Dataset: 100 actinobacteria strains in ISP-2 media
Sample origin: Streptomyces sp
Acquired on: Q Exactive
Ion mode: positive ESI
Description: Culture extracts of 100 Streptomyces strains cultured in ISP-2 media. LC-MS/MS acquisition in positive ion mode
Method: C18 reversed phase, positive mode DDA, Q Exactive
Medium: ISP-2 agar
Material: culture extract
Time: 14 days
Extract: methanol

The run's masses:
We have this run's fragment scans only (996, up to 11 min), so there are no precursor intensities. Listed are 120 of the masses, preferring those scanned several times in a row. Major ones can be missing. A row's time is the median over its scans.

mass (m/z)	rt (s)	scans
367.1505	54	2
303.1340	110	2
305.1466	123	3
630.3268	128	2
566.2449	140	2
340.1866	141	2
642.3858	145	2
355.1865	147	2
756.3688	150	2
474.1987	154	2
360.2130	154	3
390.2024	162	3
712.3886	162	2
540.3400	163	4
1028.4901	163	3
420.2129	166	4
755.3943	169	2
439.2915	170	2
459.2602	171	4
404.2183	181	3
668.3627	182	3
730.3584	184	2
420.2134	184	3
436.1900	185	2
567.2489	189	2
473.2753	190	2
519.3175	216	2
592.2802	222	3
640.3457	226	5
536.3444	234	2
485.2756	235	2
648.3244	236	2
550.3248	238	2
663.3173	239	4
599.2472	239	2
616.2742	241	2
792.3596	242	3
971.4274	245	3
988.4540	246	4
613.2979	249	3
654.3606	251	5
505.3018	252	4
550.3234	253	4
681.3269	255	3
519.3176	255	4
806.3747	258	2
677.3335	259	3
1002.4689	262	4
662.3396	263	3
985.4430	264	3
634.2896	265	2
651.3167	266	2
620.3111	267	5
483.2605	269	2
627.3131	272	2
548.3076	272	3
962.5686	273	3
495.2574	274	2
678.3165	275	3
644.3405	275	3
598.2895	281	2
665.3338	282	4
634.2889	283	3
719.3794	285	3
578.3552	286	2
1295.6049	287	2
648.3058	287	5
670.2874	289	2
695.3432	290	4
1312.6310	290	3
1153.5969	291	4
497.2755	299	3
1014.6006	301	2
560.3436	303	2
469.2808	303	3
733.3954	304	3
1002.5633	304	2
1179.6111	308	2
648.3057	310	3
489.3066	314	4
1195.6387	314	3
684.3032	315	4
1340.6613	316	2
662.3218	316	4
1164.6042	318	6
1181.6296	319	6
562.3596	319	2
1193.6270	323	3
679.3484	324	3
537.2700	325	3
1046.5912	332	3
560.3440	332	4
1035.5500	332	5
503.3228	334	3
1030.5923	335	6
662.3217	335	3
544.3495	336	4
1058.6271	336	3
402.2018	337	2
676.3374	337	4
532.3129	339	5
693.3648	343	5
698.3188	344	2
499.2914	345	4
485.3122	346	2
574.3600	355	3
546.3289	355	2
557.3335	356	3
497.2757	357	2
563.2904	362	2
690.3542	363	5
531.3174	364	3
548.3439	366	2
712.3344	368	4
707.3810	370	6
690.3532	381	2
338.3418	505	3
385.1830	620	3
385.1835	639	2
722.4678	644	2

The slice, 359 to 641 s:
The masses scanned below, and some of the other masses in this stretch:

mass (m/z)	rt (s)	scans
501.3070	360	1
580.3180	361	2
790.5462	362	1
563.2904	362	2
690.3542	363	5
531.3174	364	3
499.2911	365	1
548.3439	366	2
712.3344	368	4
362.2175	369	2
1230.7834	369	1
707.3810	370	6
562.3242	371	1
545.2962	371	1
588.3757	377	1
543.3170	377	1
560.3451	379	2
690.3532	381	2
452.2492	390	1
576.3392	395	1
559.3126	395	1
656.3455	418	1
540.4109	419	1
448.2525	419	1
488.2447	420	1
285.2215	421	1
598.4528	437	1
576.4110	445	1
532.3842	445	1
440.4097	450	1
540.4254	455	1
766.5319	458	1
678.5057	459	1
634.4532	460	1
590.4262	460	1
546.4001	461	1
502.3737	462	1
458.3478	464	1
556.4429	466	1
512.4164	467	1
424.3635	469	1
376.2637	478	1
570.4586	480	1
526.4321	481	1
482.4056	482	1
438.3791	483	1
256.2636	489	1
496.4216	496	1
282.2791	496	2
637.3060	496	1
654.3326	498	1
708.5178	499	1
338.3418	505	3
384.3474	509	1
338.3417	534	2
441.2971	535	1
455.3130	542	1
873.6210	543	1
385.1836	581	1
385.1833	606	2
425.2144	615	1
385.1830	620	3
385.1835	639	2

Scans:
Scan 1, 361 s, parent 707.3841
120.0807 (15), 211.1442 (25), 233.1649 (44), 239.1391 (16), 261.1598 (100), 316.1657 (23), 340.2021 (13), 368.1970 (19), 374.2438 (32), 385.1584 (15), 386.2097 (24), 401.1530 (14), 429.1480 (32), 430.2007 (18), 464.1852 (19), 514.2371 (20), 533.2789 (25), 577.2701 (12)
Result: Ion formula probably C42H51N4O6+.
Annotated peaks: m/z 211.1442 C11H19N2O2+; m/z 233.1649 C14H21N2O+; m/z 239.1391 C12H19N2O3+; m/z 261.1598 C15H21N2O2+; m/z 316.1657 C17H22N3O3+; m/z 340.2021 C20H26N3O2+; m/z 368.1970 C21H26N3O3+; m/z 374.2438 C21H32N3O3+; m/z 385.1584 C29H21O+; m/z 401.1530 C29H21O2+; m/z 429.1480 C30H21O3+; m/z 430.2007 C27H28NO4+; m/z 464.1852 C30H26NO4+; m/z 514.2371 C35H32NO3+ loss of C7H19N3O3; m/z 533.2789 C35H37N2O3+ loss of C7H14N2O3; m/z 577.2701 C36H37N2O5+ loss of C6H14N2O

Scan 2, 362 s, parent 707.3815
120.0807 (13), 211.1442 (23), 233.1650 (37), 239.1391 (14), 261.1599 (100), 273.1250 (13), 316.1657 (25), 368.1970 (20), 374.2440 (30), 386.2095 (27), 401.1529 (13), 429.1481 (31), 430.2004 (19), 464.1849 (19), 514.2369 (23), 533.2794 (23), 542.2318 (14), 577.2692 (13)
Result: Ion formula probably C42H51N4O6+.
Annotated peaks: m/z 211.1442 C11H19N2O2+; m/z 233.1650 C14H21N2O+; m/z 239.1391 C12H19N2O3+; m/z 261.1599 C15H21N2O2+; m/z 273.1250 C18H15N3+•; m/z 316.1657 C17H22N3O3+; m/z 368.1970 C21H26N3O3+; m/z 374.2440 C21H32N3O3+; m/z 401.1529 C29H21O2+; m/z 429.1481 C30H21O3+; m/z 430.2004 C27H28NO4+; m/z 464.1849 C30H26NO4+; m/z 514.2369 C35H32NO3+ loss of C7H19N3O3; m/z 533.2794 C35H37N2O3+ loss of C7H14N2O3; m/z 577.2692 C36H37N2O5+ loss of C6H14N2O

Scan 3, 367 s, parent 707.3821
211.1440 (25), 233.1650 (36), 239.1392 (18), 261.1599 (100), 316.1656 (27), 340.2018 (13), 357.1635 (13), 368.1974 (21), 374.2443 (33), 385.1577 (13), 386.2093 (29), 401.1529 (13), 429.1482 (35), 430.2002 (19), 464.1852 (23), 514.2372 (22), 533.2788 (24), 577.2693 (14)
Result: Ion formula probably C42H51N4O6+.
Annotated peaks: m/z 211.1440 C11H19N2O2+; m/z 233.1650 C14H21N2O+; m/z 239.1392 C12H19N2O3+; m/z 261.1599 C15H21N2O2+; m/z 316.1656 C17H22N3O3+; m/z 340.2018 C20H26N3O2+; m/z 357.1635 C28H21+; m/z 368.1974 C21H26N3O3+; m/z 374.2443 C21H32N3O3+; m/z 385.1577 C29H21O+; m/z 401.1529 C29H21O2+; m/z 429.1482 C30H21O3+; m/z 430.2002 C27H28NO4+; m/z 464.1852 C30H26NO4+; m/z 514.2372 C35H32NO3+ loss of C7H19N3O3; m/z 577.2693 C36H37N2O5+ loss of C6H14N2O

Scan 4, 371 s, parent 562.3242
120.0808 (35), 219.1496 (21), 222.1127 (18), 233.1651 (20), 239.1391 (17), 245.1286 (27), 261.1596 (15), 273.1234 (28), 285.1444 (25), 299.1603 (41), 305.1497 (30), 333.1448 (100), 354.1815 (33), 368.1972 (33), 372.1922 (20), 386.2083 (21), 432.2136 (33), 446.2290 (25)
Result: No formula scored well. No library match.

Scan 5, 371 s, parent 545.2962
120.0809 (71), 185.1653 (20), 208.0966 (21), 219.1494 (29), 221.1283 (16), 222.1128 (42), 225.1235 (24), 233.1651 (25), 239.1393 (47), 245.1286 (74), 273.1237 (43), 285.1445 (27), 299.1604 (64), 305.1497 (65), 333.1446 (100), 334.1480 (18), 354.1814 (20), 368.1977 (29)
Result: Ion formula probably C28H41N4O7+.
Annotated peaks: m/z 185.1653 C10H21N2O+; m/z 208.0966 C11H14NO3+; m/z 219.1494 C13H19N2O+; m/z 221.1283 C12H17N2O2+; m/z 222.1128 C12H16NO3+; m/z 225.1235 C11H17N2O3+; m/z 233.1651 C14H21N2O+; m/z 239.1393 C12H19N2O3+; m/z 245.1286 C14H17N2O2+; m/z 273.1237 C15H17N2O3+; m/z 285.1445 C13H21N2O5+; m/z 299.1604 C14H23N2O5+; m/z 305.1497 C16H21N2O4+; m/z 333.1446 C17H21N2O5+; m/z 354.1814 C20H24N3O3+ loss of C8H17NO4; m/z 368.1977 C21H26N3O3+ loss of C7H15NO4

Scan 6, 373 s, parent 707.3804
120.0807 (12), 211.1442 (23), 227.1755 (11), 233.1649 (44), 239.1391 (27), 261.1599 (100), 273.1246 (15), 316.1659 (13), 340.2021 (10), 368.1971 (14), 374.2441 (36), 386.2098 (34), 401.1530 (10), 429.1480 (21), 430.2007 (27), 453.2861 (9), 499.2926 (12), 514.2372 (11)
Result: Ion formula probably C42H51N4O6+.
Annotated peaks: m/z 211.1442 C11H19N2O2+; m/z 227.1755 C12H23N2O2+; m/z 233.1649 C14H21N2O+; m/z 239.1391 C12H19N2O3+; m/z 261.1599 C15H21N2O2+; m/z 273.1246 C15H17N2O3+; m/z 316.1659 C17H22N3O3+; m/z 340.2021 C20H26N3O2+; m/z 368.1971 C21H26N3O3+; m/z 374.2441 C21H32N3O3+; m/z 401.1530 C29H21O2+; m/z 429.1480 C30H21O3+; m/z 430.2007 C27H28NO4+; m/z 453.2861 C26H37N4O3+; m/z 499.2926 C27H39N4O5+; m/z 514.2372 C35H32NO3+ loss of C7H19N3O3

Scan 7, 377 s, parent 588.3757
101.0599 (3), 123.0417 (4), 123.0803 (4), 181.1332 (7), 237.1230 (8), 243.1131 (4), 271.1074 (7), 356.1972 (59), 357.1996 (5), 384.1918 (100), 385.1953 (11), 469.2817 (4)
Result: No formula scored well. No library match.

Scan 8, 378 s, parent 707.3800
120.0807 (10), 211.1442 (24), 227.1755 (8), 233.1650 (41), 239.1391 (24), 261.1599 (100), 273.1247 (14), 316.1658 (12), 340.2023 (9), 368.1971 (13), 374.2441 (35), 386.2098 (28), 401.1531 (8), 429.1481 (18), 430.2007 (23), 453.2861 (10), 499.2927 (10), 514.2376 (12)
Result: Ion formula probably C42H51N4O6+.
Annotated peaks: m/z 211.1442 C11H19N2O2+; m/z 227.1755 C12H23N2O2+; m/z 233.1650 C14H21N2O+; m/z 239.1391 C12H19N2O3+; m/z 261.1599 C15H21N2O2+; m/z 273.1247 C15H17N2O3+; m/z 316.1658 C17H22N3O3+; m/z 340.2023 C20H26N3O2+; m/z 368.1971 C21H26N3O3+; m/z 374.2441 C21H32N3O3+; m/z 401.1531 C29H21O2+; m/z 429.1481 C30H21O3+; m/z 430.2007 C27H28NO4+; m/z 453.2861 C26H37N4O3+; m/z 499.2927 C27H39N4O5+; m/z 514.2376 C35H32NO3+ loss of C7H19N3O3

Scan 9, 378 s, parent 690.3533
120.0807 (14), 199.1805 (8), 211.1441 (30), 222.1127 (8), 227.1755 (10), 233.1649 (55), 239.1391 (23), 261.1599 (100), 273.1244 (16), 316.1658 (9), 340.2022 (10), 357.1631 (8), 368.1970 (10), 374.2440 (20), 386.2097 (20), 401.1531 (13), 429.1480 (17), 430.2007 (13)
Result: No formula scored well. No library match.

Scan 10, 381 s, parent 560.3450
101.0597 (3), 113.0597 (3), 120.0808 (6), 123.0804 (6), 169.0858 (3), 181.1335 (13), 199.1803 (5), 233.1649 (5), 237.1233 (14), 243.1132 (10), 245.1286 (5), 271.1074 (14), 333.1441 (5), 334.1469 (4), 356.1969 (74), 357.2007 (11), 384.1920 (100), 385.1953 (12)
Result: No formula scored well. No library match.

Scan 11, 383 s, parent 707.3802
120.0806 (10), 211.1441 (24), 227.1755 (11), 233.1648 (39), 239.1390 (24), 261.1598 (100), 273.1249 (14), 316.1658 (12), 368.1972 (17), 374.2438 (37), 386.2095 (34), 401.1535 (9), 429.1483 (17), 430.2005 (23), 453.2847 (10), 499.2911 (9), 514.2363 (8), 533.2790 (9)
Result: Ion formula probably C42H51N4O6+.
Annotated peaks: m/z 211.1441 C11H19N2O2+; m/z 227.1755 C12H23N2O2+; m/z 233.1648 C14H21N2O+; m/z 239.1390 C12H19N2O3+; m/z 261.1598 C15H21N2O2+; m/z 273.1249 C15H17N2O3+; m/z 316.1658 C17H22N3O3+; m/z 368.1972 C21H26N3O3+; m/z 374.2438 C21H32N3O3+; m/z 401.1535 C29H21O2+; m/z 429.1483 C30H21O3+; m/z 430.2005 C27H28NO4+; m/z 453.2847 C26H37N4O3+; m/z 499.2911 C27H39N4O5+; m/z 533.2790 C35H37N2O3+ loss of C7H14N2O3

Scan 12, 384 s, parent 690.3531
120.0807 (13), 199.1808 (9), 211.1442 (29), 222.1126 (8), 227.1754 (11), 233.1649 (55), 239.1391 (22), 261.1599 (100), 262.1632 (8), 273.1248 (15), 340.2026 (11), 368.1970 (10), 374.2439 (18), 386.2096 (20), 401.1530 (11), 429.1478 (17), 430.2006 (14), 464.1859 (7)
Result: No formula scored well. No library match.

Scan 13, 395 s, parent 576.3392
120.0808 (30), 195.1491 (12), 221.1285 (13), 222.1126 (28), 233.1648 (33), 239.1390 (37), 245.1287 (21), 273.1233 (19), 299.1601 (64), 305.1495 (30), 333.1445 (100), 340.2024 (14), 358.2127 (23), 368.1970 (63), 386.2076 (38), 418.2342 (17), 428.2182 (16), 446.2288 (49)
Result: Ion formula probably C29H46N5O7+.
Annotated peaks: m/z 195.1491 C11H19N2O+; m/z 221.1285 C12H17N2O2+; m/z 222.1126 C12H16NO3+; m/z 233.1648 C14H21N2O+; m/z 239.1390 C12H19N2O3+; m/z 245.1287 C14H17N2O2+; m/z 273.1233 C15H17N2O3+; m/z 299.1601 C14H23N2O5+; m/z 305.1495 C16H21N2O4+; m/z 333.1445 C17H21N2O5+; m/z 340.2024 C20H26N3O2+; m/z 358.2127 C20H28N3O3+; m/z 368.1970 C21H26N3O3+; m/z 386.2076 C21H28N3O4+ loss of C8H18N2O3; m/z 418.2342 C22H32N3O5+ loss of C7H14N2O2; m/z 428.2182 C23H30N3O5+ loss of C6H16N2O2; m/z 446.2288 C23H32N3O6+ loss of C6H14N2O

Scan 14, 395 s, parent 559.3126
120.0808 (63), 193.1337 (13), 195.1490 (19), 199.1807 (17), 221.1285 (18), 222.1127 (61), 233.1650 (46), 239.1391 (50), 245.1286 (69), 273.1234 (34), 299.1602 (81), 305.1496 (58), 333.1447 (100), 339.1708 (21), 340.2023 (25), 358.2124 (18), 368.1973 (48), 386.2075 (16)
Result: Ion formula probably C29H43N4O7+.
Annotated peaks: m/z 193.1337 C11H17N2O+; m/z 195.1490 C11H19N2O+; m/z 199.1807 C11H23N2O+; m/z 221.1285 C12H17N2O2+; m/z 222.1127 C12H16NO3+; m/z 233.1650 C14H21N2O+; m/z 239.1391 C12H19N2O3+; m/z 245.1286 C14H17N2O2+; m/z 273.1234 C15H17N2O3+; m/z 299.1602 C14H23N2O5+; m/z 305.1496 C16H21N2O4+; m/z 333.1447 C17H21N2O5+; m/z 339.1708 C20H23N2O3+; m/z 340.2023 C20H26N3O2+; m/z 358.2124 C20H28N3O3+; m/z 368.1973 C21H26N3O3+ loss of C8H17NO4; m/z 386.2075 C21H28N3O4+ loss of C8H15NO3

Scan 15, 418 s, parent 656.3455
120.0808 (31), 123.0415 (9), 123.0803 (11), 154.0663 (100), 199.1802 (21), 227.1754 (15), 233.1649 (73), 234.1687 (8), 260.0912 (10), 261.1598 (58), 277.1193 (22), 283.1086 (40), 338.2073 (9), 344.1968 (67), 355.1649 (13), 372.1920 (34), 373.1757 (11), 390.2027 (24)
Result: No formula scored well. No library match.

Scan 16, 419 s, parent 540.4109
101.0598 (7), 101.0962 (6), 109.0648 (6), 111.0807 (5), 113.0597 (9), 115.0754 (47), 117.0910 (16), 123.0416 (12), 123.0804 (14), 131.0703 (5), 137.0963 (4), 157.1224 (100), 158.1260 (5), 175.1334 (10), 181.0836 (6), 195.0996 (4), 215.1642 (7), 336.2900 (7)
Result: Likely formula C27H54O9 ([M+NH4]+, ion C27H58NO9+). Likely class: Organooxygen compounds.
Annotated peaks: m/z 101.0598 C5H9O2+; m/z 101.0962 C6H13O+; m/z 109.0648 C7H9O+; m/z 111.0807 C7H11O+; m/z 113.0597 C6H9O2+; m/z 115.0754 C6H11O2+; m/z 117.0910 C6H13O2+; m/z 123.0804 C8H11O+; m/z 131.0703 C6H11O3+; m/z 157.1224 C9H17O2+; m/z 175.1334 C9H19O3+; m/z 215.1642 C12H23O3+
Candidates for C27H54O9 [M+NH4]+, with the chance of each: C=CCOCC(C)OCC(C)OCC(C)OCC(C)OCC(C)OCC(C)OCC(C)OCC(C)O (in silico): 0.14; C=CCOC(C)COC(C)COC(C)COC(C)COC(C)COC(C)COC(C)COC(C)CO (in silico): 0.04; none of these: 0.82

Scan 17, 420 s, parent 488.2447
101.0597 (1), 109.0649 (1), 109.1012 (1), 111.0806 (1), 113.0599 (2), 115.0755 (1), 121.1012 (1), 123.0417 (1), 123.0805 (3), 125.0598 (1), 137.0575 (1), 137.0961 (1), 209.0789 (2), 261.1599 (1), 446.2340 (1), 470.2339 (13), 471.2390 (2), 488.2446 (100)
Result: Mass differences fit H2O to 470.2339. Small ions: 125.0598 C7H9O2+, 123.0805 C8H11O+, 121.1012 C9H13+, 115.0755 C6H11O2+, 113.0599 C6H9O2+, 111.0806 C7H11O+, 109.1012 C8H13+, 109.0649 C7H9O+, 101.0597 C5H9O2+. Candidate ion formulas, none certain: C18H38N3O12+ 0.16; C25H39NNaO5S+ 0.10. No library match.

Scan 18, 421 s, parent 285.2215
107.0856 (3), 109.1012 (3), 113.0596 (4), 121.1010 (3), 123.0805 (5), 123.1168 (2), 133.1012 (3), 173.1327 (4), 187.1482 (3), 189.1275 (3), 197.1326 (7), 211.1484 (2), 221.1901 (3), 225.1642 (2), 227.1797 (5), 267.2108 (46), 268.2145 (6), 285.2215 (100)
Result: The ion is C20H29O+.
Annotated peaks: m/z 107.0856 C8H11+ loss of C12H18O; m/z 109.1012 C8H13+ loss of C12H16O; m/z 121.1010 C9H13+ loss of C11H16O; m/z 123.0805 C8H11O+ loss of C12H18; m/z 123.1168 C9H15+ loss of C11H14O; m/z 133.1012 C10H13+ loss of C10H16O; m/z 173.1327 C13H17+ loss of C7H12O; m/z 187.1482 C14H19+ loss of C6H10O; m/z 189.1275 C13H17O+ loss of C7H12; m/z 197.1326 C15H17+ loss of C5H12O; m/z 211.1484 C16H19+ loss of C4H10O; m/z 221.1901 C15H25O+ loss of C5H4; m/z 225.1642 C17H21+ loss of C3H8O; m/z 227.1797 C17H23+ loss of C3H6O; m/z 267.2108 C20H27+ loss of H2O; m/z 285.2215 precursor

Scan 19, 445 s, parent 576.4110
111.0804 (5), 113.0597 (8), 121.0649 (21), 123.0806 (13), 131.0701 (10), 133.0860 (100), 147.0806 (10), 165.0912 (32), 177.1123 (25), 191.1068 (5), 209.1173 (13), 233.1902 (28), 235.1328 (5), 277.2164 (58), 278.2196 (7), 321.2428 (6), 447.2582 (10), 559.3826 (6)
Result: [M+NH4]+ of C30H54O9; best candidate, uncertain: Anapoe-X-114, CC(C)(C)CC(C)(C)c1ccc(OCCOCCOCCOCCOCCOCCOCCOCCO)cc1. Likely class: Benzene and substituted derivatives.
Annotated peaks: m/z 111.0804 C7H11O+; m/z 113.0597 C6H9O2+; m/z 121.0649 C8H9O+; m/z 123.0806 C8H11O+; m/z 131.0701 C6H11O3+; m/z 133.0860 C6H13O3+; m/z 147.0806 C10H11O+; m/z 165.0912 C10H13O2+; m/z 177.1123 C8H17O4+; m/z 191.1068 C12H15O2+; m/z 209.1173 C12H17O3+; m/z 233.1902 C16H25O+; m/z 235.1328 C14H19O3+; m/z 277.2164 C18H29O2+; m/z 447.2582 C22H39O9+ loss of C8H19N; m/z 559.3826 C30H55O9+ loss of NH3
Candidates for C30H54O9 [M+NH4]+, with the chance of each: Anapoe-X-114, CC(C)(C)CC(C)(C)c1ccc(OCCOCCOCCOCCOCCOCCOCCOCCO)cc1: 0.59; none of these: 0.41

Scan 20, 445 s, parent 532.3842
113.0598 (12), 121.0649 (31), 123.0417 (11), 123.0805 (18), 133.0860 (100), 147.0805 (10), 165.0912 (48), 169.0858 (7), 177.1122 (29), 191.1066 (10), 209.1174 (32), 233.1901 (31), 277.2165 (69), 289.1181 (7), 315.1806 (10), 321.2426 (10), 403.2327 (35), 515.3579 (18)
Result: [M+NH4]+ of C28H50O8, probably CC(C)(C)CC(C)(C)c1ccc(OCCOCCOCCOCCOCCOCCOCCO)cc1. Likely class: Benzene and substituted derivatives.
Annotated peaks: m/z 113.0598 C6H9O2+; m/z 121.0649 C8H9O+; m/z 123.0805 C8H11O+; m/z 147.0805 C10H11O+; m/z 165.0912 C10H13O2+; m/z 169.0858 C9H13O3+; m/z 191.1066 C12H15O2+; m/z 209.1174 C12H17O3+; m/z 233.1901 C16H25O+ (piece *CCOc1ccc(C(C)(C)CC(C)(C)C)cc1); m/z 277.2165 C18H29O2+ (piece *CCOCCOc1ccc(C(C)(C)CC(C)(C)C)cc1); m/z 315.1806 C16H27O6+; m/z 403.2327 C20H35O8+ (piece *c1ccc(OCCOCCOCCOCCOCCOCCOCCO)cc1); m/z 515.3579 C28H51O8+ loss of NH3
Candidates for C28H50O8 [M+NH4]+, with the chance of each: CC(C)(C)CC(C)(C)c1ccc(OCCOCCOCCOCCOCCOCCOCCO)cc1: 0.72; none of these: 0.28

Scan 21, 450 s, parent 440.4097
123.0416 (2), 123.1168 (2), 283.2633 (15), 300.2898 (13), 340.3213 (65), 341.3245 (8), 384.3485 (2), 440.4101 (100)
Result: Likely formula C27H53NO3 ([M+H]+, ion C27H54NO3+). Likely class: Fatty Acyls.
Annotated peaks: m/z 283.2633 C18H35O2+ loss of C9H19NO; m/z 300.2898 C18H38NO2+ loss of C9H16O; m/z 340.3213 C21H42NO2+ loss of C6H12O; m/z 440.4101 precursor
Candidates for C27H53NO3 [M+H]+, with the chance of each: CCCCCCCCCCCCCCCC(=O)OCCN1C(C)(C)CC(O)CC1(C)C (in silico): 0.21; none of these: 0.79

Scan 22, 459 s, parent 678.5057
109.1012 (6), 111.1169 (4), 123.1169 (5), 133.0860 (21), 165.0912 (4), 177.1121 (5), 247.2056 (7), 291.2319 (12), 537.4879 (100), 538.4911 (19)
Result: [M+H]+ of PE 31:0, C36H72NO8P (rule-based lipid annotation).
Annotated peaks: m/z 109.1012 C8H13+; m/z 123.1169 C9H15+; m/z 247.2056 C17H27O+; m/z 291.2319 C19H31O2+; m/z 537.4879 C34H65O4+ loss of C2H8NO4P

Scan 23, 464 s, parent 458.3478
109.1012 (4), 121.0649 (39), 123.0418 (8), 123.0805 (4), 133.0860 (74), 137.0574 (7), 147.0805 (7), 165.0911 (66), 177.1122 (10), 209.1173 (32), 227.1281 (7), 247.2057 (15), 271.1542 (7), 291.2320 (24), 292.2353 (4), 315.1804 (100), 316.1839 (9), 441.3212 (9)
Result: Likely formula C25H44O6 ([M+NH4]+, ion C25H48NO6+). Likely class: Benzene and substituted derivatives.
Annotated peaks: m/z 109.1012 C8H13+; m/z 121.0649 C8H9O+; m/z 123.0805 C8H11O+; m/z 147.0805 C10H11O+; m/z 165.0911 C10H13O2+; m/z 209.1173 C12H17O3+; m/z 227.1281 C12H19O4+; m/z 247.2057 C17H27O+; m/z 271.1542 C14H23O5+ loss of C11H25NO; m/z 315.1804 C16H27O6+ loss of C9H21N; m/z 441.3212 C25H45O6+ loss of NH3
Candidates for C25H44O6 [M+NH4]+, with the chance of each: CCCCCCC(C)(C)c1ccc(OCCOCCOCCOCCOCCO)cc1: 0.43; CCCCCCCCCc1ccc(OCCOCCOCCOCCOCCO)cc1: 0.11; CCCCCC(C)(CC)c1ccc(OCCOCCOCCOCCOCCO)cc1: 0.04; CCC(C)CCC(CC)c1ccc(OCCOCCOCCOCCOCCO)cc1: 0.04; none of these: 0.38

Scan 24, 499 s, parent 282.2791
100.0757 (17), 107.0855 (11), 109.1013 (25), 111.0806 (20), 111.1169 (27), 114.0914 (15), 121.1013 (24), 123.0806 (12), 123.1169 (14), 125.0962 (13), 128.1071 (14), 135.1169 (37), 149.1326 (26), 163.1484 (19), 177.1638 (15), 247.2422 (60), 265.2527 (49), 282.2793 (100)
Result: A weak lead: FA 18:1 amide, C18H35NO, [M+H]+.
Annotated peaks: m/z 100.0757 C5H10NO+ loss of C13H26; m/z 107.0855 C8H11+; m/z 109.1013 C8H13+ loss of C10H23NO; m/z 111.0806 C7H11O+ loss of C11H25N; m/z 111.1169 C8H15+ loss of C10H21NO; m/z 114.0914 C6H12NO+ loss of C12H24; m/z 121.1013 C9H13+; m/z 123.0806 C8H11O+; m/z 123.1169 C9H15+ loss of C9H21NO; m/z 125.0962 C8H13O+ loss of C10H23N; m/z 128.1071 C7H14NO+ loss of C11H22; m/z 135.1169 C10H15+; m/z 149.1326 C11H17+; m/z 247.2422 C18H31+ loss of H2O + NH3; m/z 265.2527 C18H33O+ loss of NH3; m/z 282.2793 precursor

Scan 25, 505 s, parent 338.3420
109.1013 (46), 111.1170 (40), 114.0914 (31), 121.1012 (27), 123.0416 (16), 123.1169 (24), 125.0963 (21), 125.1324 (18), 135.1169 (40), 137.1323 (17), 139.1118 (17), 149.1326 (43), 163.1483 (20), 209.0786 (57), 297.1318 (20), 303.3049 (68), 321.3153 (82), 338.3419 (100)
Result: A weak lead: FA 22:1 amide, C22H43NO, [M+H]+.
Annotated peaks: m/z 109.1013 C8H13+; m/z 111.1170 C8H15+; m/z 114.0914 C6H12NO+; m/z 121.1012 C9H13+; m/z 123.1169 C9H15+; m/z 125.0963 C8H13O+; m/z 125.1324 C9H17+; m/z 135.1169 C10H15+; m/z 137.1323 C10H17+; m/z 139.1118 C9H15O+ loss of C13H29N; m/z 149.1326 C11H17+; m/z 163.1483 C12H19+; m/z 303.3049 C22H39+ loss of H2O + NH3; m/z 321.3153 C22H41O+ loss of NH3; m/z 338.3419 precursor

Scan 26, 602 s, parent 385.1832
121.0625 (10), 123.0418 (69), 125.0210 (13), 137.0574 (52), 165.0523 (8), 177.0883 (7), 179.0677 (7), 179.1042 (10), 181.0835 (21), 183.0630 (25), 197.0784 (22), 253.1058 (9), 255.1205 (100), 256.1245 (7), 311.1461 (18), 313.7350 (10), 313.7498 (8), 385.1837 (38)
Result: Ion formula probably C17H30NaO8+.
Annotated peaks: m/z 121.0625 C6H10NaO+; m/z 123.0418 C5H8NaO2+; m/z 125.0210 C4H6NaO3+; m/z 137.0574 C6H10NaO2+; m/z 165.0523 C7H10NaO3+; m/z 177.0883 C9H14NaO2+; m/z 179.0677 C8H12NaO3+; m/z 179.1042 C9H16NaO2+; m/z 181.0835 C8H14NaO3+; m/z 183.0630 C7H12NaO4+; m/z 197.0784 C8H14NaO4+ loss of C9H16O4; m/z 253.1058 C11H18NaO5+ loss of C6H12O3; m/z 255.1205 C11H20NaO5+ loss of C6H10O3; m/z 311.1461 C14H24NaO6+ loss of C3H6O2; m/z 385.1837 precursor

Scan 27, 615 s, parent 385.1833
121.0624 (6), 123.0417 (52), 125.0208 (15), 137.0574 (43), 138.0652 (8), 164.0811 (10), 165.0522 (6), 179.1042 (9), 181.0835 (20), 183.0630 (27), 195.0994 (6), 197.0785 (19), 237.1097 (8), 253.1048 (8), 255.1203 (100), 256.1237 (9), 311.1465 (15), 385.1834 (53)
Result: Ion formula probably C17H30NaO8+.
Annotated peaks: m/z 121.0624 C6H10NaO+; m/z 123.0417 C5H8NaO2+; m/z 125.0208 C4H6NaO3+; m/z 137.0574 C6H10NaO2+; m/z 165.0522 C7H10NaO3+; m/z 179.1042 C9H16NaO2+; m/z 181.0835 C8H14NaO3+; m/z 183.0630 C7H12NaO4+; m/z 195.0994 C9H16NaO3+ loss of C8H14O5; m/z 197.0785 C8H14NaO4+ loss of C9H16O4; m/z 237.1097 C11H18NaO4+ loss of C6H12O4; m/z 253.1048 C11H18NaO5+ loss of C6H12O3; m/z 255.1203 C11H20NaO5+ loss of C6H10O3; m/z 311.1465 C14H24NaO6+ loss of C3H6O2; m/z 385.1834 precursor

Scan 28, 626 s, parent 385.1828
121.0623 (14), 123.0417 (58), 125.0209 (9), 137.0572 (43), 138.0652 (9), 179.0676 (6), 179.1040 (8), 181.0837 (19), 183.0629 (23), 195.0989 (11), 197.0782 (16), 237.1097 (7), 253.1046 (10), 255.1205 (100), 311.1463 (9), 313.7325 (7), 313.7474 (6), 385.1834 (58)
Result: Ion formula probably C17H30NaO8+.
Annotated peaks: m/z 121.0623 C6H10NaO+; m/z 123.0417 C5H8NaO2+; m/z 125.0209 C4H6NaO3+; m/z 137.0572 C6H10NaO2+; m/z 179.0676 C8H12NaO3+; m/z 179.1040 C9H16NaO2+; m/z 181.0837 C8H14NaO3+; m/z 183.0629 C7H12NaO4+; m/z 195.0989 C9H16NaO3+ loss of C8H14O5; m/z 197.0782 C8H14NaO4+ loss of C9H16O4; m/z 237.1097 C11H18NaO4+ loss of C6H12O4; m/z 253.1046 C11H18NaO5+ loss of C6H12O3; m/z 255.1205 C11H20NaO5+ loss of C6H10O3; m/z 311.1463 C14H24NaO6+ loss of C3H6O2; m/z 385.1834 precursor

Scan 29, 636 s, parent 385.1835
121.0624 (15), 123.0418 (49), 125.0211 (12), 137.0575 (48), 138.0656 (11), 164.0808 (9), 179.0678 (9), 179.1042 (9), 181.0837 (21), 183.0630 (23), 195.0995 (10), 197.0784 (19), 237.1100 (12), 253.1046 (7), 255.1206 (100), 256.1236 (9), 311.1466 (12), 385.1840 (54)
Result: Ion formula probably C17H30NaO8+.
Annotated peaks: m/z 121.0624 C6H10NaO+; m/z 123.0418 C5H8NaO2+; m/z 125.0211 C4H6NaO3+; m/z 137.0575 C6H10NaO2+; m/z 179.0678 C8H12NaO3+; m/z 179.1042 C9H16NaO2+; m/z 181.0837 C8H14NaO3+; m/z 183.0630 C7H12NaO4+; m/z 195.0995 C9H16NaO3+ loss of C8H14O5; m/z 197.0784 C8H14NaO4+ loss of C9H16O4; m/z 237.1100 C11H18NaO4+ loss of C6H12O4; m/z 253.1046 C11H18NaO5+ loss of C6H12O3; m/z 255.1206 C11H20NaO5+ loss of C6H10O3; m/z 311.1466 C14H24NaO6+ loss of C3H6O2; m/z 385.1840 precursor

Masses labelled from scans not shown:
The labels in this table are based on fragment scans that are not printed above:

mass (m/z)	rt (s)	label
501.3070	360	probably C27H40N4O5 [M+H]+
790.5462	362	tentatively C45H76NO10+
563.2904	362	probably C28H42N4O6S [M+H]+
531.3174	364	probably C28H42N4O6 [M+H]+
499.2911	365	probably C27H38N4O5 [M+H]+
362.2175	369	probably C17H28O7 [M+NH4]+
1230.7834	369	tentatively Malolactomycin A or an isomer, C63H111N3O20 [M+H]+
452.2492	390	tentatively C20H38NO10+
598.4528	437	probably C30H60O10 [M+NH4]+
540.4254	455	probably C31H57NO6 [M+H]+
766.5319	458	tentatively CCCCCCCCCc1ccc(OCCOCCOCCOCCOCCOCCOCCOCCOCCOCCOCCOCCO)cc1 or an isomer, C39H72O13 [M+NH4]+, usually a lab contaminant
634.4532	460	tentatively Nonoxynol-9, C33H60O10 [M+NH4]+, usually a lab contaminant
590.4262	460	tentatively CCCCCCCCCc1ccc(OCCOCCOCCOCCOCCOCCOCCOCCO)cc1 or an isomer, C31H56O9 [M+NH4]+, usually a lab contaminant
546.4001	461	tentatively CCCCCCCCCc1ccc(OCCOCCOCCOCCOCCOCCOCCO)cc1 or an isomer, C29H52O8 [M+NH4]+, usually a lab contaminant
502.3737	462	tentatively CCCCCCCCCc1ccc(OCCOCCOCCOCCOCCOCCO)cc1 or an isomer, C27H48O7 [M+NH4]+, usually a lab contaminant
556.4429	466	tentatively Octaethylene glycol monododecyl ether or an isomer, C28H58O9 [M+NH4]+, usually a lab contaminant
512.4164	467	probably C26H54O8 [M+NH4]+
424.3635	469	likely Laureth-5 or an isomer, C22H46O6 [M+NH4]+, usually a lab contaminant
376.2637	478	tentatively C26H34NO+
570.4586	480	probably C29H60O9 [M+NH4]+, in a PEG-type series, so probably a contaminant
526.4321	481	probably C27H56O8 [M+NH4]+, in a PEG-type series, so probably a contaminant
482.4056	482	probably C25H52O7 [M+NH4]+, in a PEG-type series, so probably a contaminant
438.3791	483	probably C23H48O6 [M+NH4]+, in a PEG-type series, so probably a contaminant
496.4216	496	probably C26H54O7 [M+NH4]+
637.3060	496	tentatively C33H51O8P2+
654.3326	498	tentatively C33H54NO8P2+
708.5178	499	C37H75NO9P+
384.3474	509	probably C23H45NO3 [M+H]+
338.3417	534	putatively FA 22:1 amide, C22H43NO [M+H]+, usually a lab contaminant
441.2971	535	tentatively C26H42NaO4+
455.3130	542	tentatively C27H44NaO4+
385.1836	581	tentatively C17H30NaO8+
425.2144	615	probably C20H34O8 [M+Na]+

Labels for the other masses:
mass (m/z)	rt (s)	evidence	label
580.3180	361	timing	probably [M+NH4]+ of the molecule that gives 563.2904 (C28H42N4O6S)
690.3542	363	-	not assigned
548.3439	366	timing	probably [M+NH4]+ of the molecule that gives 531.3174 (C28H42N4O6)
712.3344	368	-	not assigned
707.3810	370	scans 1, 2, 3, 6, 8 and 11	tentatively C42H51N4O6+
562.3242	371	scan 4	not assigned
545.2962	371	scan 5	tentatively C28H41N4O7+
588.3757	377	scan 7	not assigned
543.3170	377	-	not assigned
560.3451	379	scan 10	not assigned
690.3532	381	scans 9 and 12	not assigned
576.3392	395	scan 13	tentatively C29H46N5O7+
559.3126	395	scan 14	tentatively C29H43N4O7+
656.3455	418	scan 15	not assigned
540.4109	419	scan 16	probably C27H54O9 [M+NH4]+
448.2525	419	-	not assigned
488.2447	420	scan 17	not assigned
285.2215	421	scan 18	C20H29O+
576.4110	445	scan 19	tentatively Anapoe-X-114, C30H54O9 [M+NH4]+, usually a lab contaminant
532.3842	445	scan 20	likely CC(C)(C)CC(C)(C)c1ccc(OCCOCCOCCOCCOCCOCCOCCO)cc1, C28H50O8 [M+NH4]+, usually a lab contaminant
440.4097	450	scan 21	probably C27H53NO3 [M+H]+
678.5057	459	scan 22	PE 31:0, C36H72NO8P [M+H]+
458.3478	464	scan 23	probably C25H44O6 [M+NH4]+, in a PEG-type series, so probably a contaminant
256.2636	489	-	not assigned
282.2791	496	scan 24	tentatively FA 18:1 amide, C18H35NO [M+H]+, usually a lab contaminant
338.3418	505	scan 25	tentatively FA 22:1 amide, C22H43NO [M+H]+, usually a lab contaminant
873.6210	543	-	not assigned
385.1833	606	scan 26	tentatively C17H30NaO8+
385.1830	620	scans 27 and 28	tentatively C17H30NaO8+
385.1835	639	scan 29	tentatively C17H30NaO8+

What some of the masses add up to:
- At 362 s, 2 masses probably come from one molecule, C28H42N4O6S: 563.2904 [M+H]+ and 580.3180 [M+NH4]+.
- At 364 s, 2 masses probably come from one molecule, C28H42N4O6: 531.3174 [M+H]+ and 548.3439 [M+NH4]+.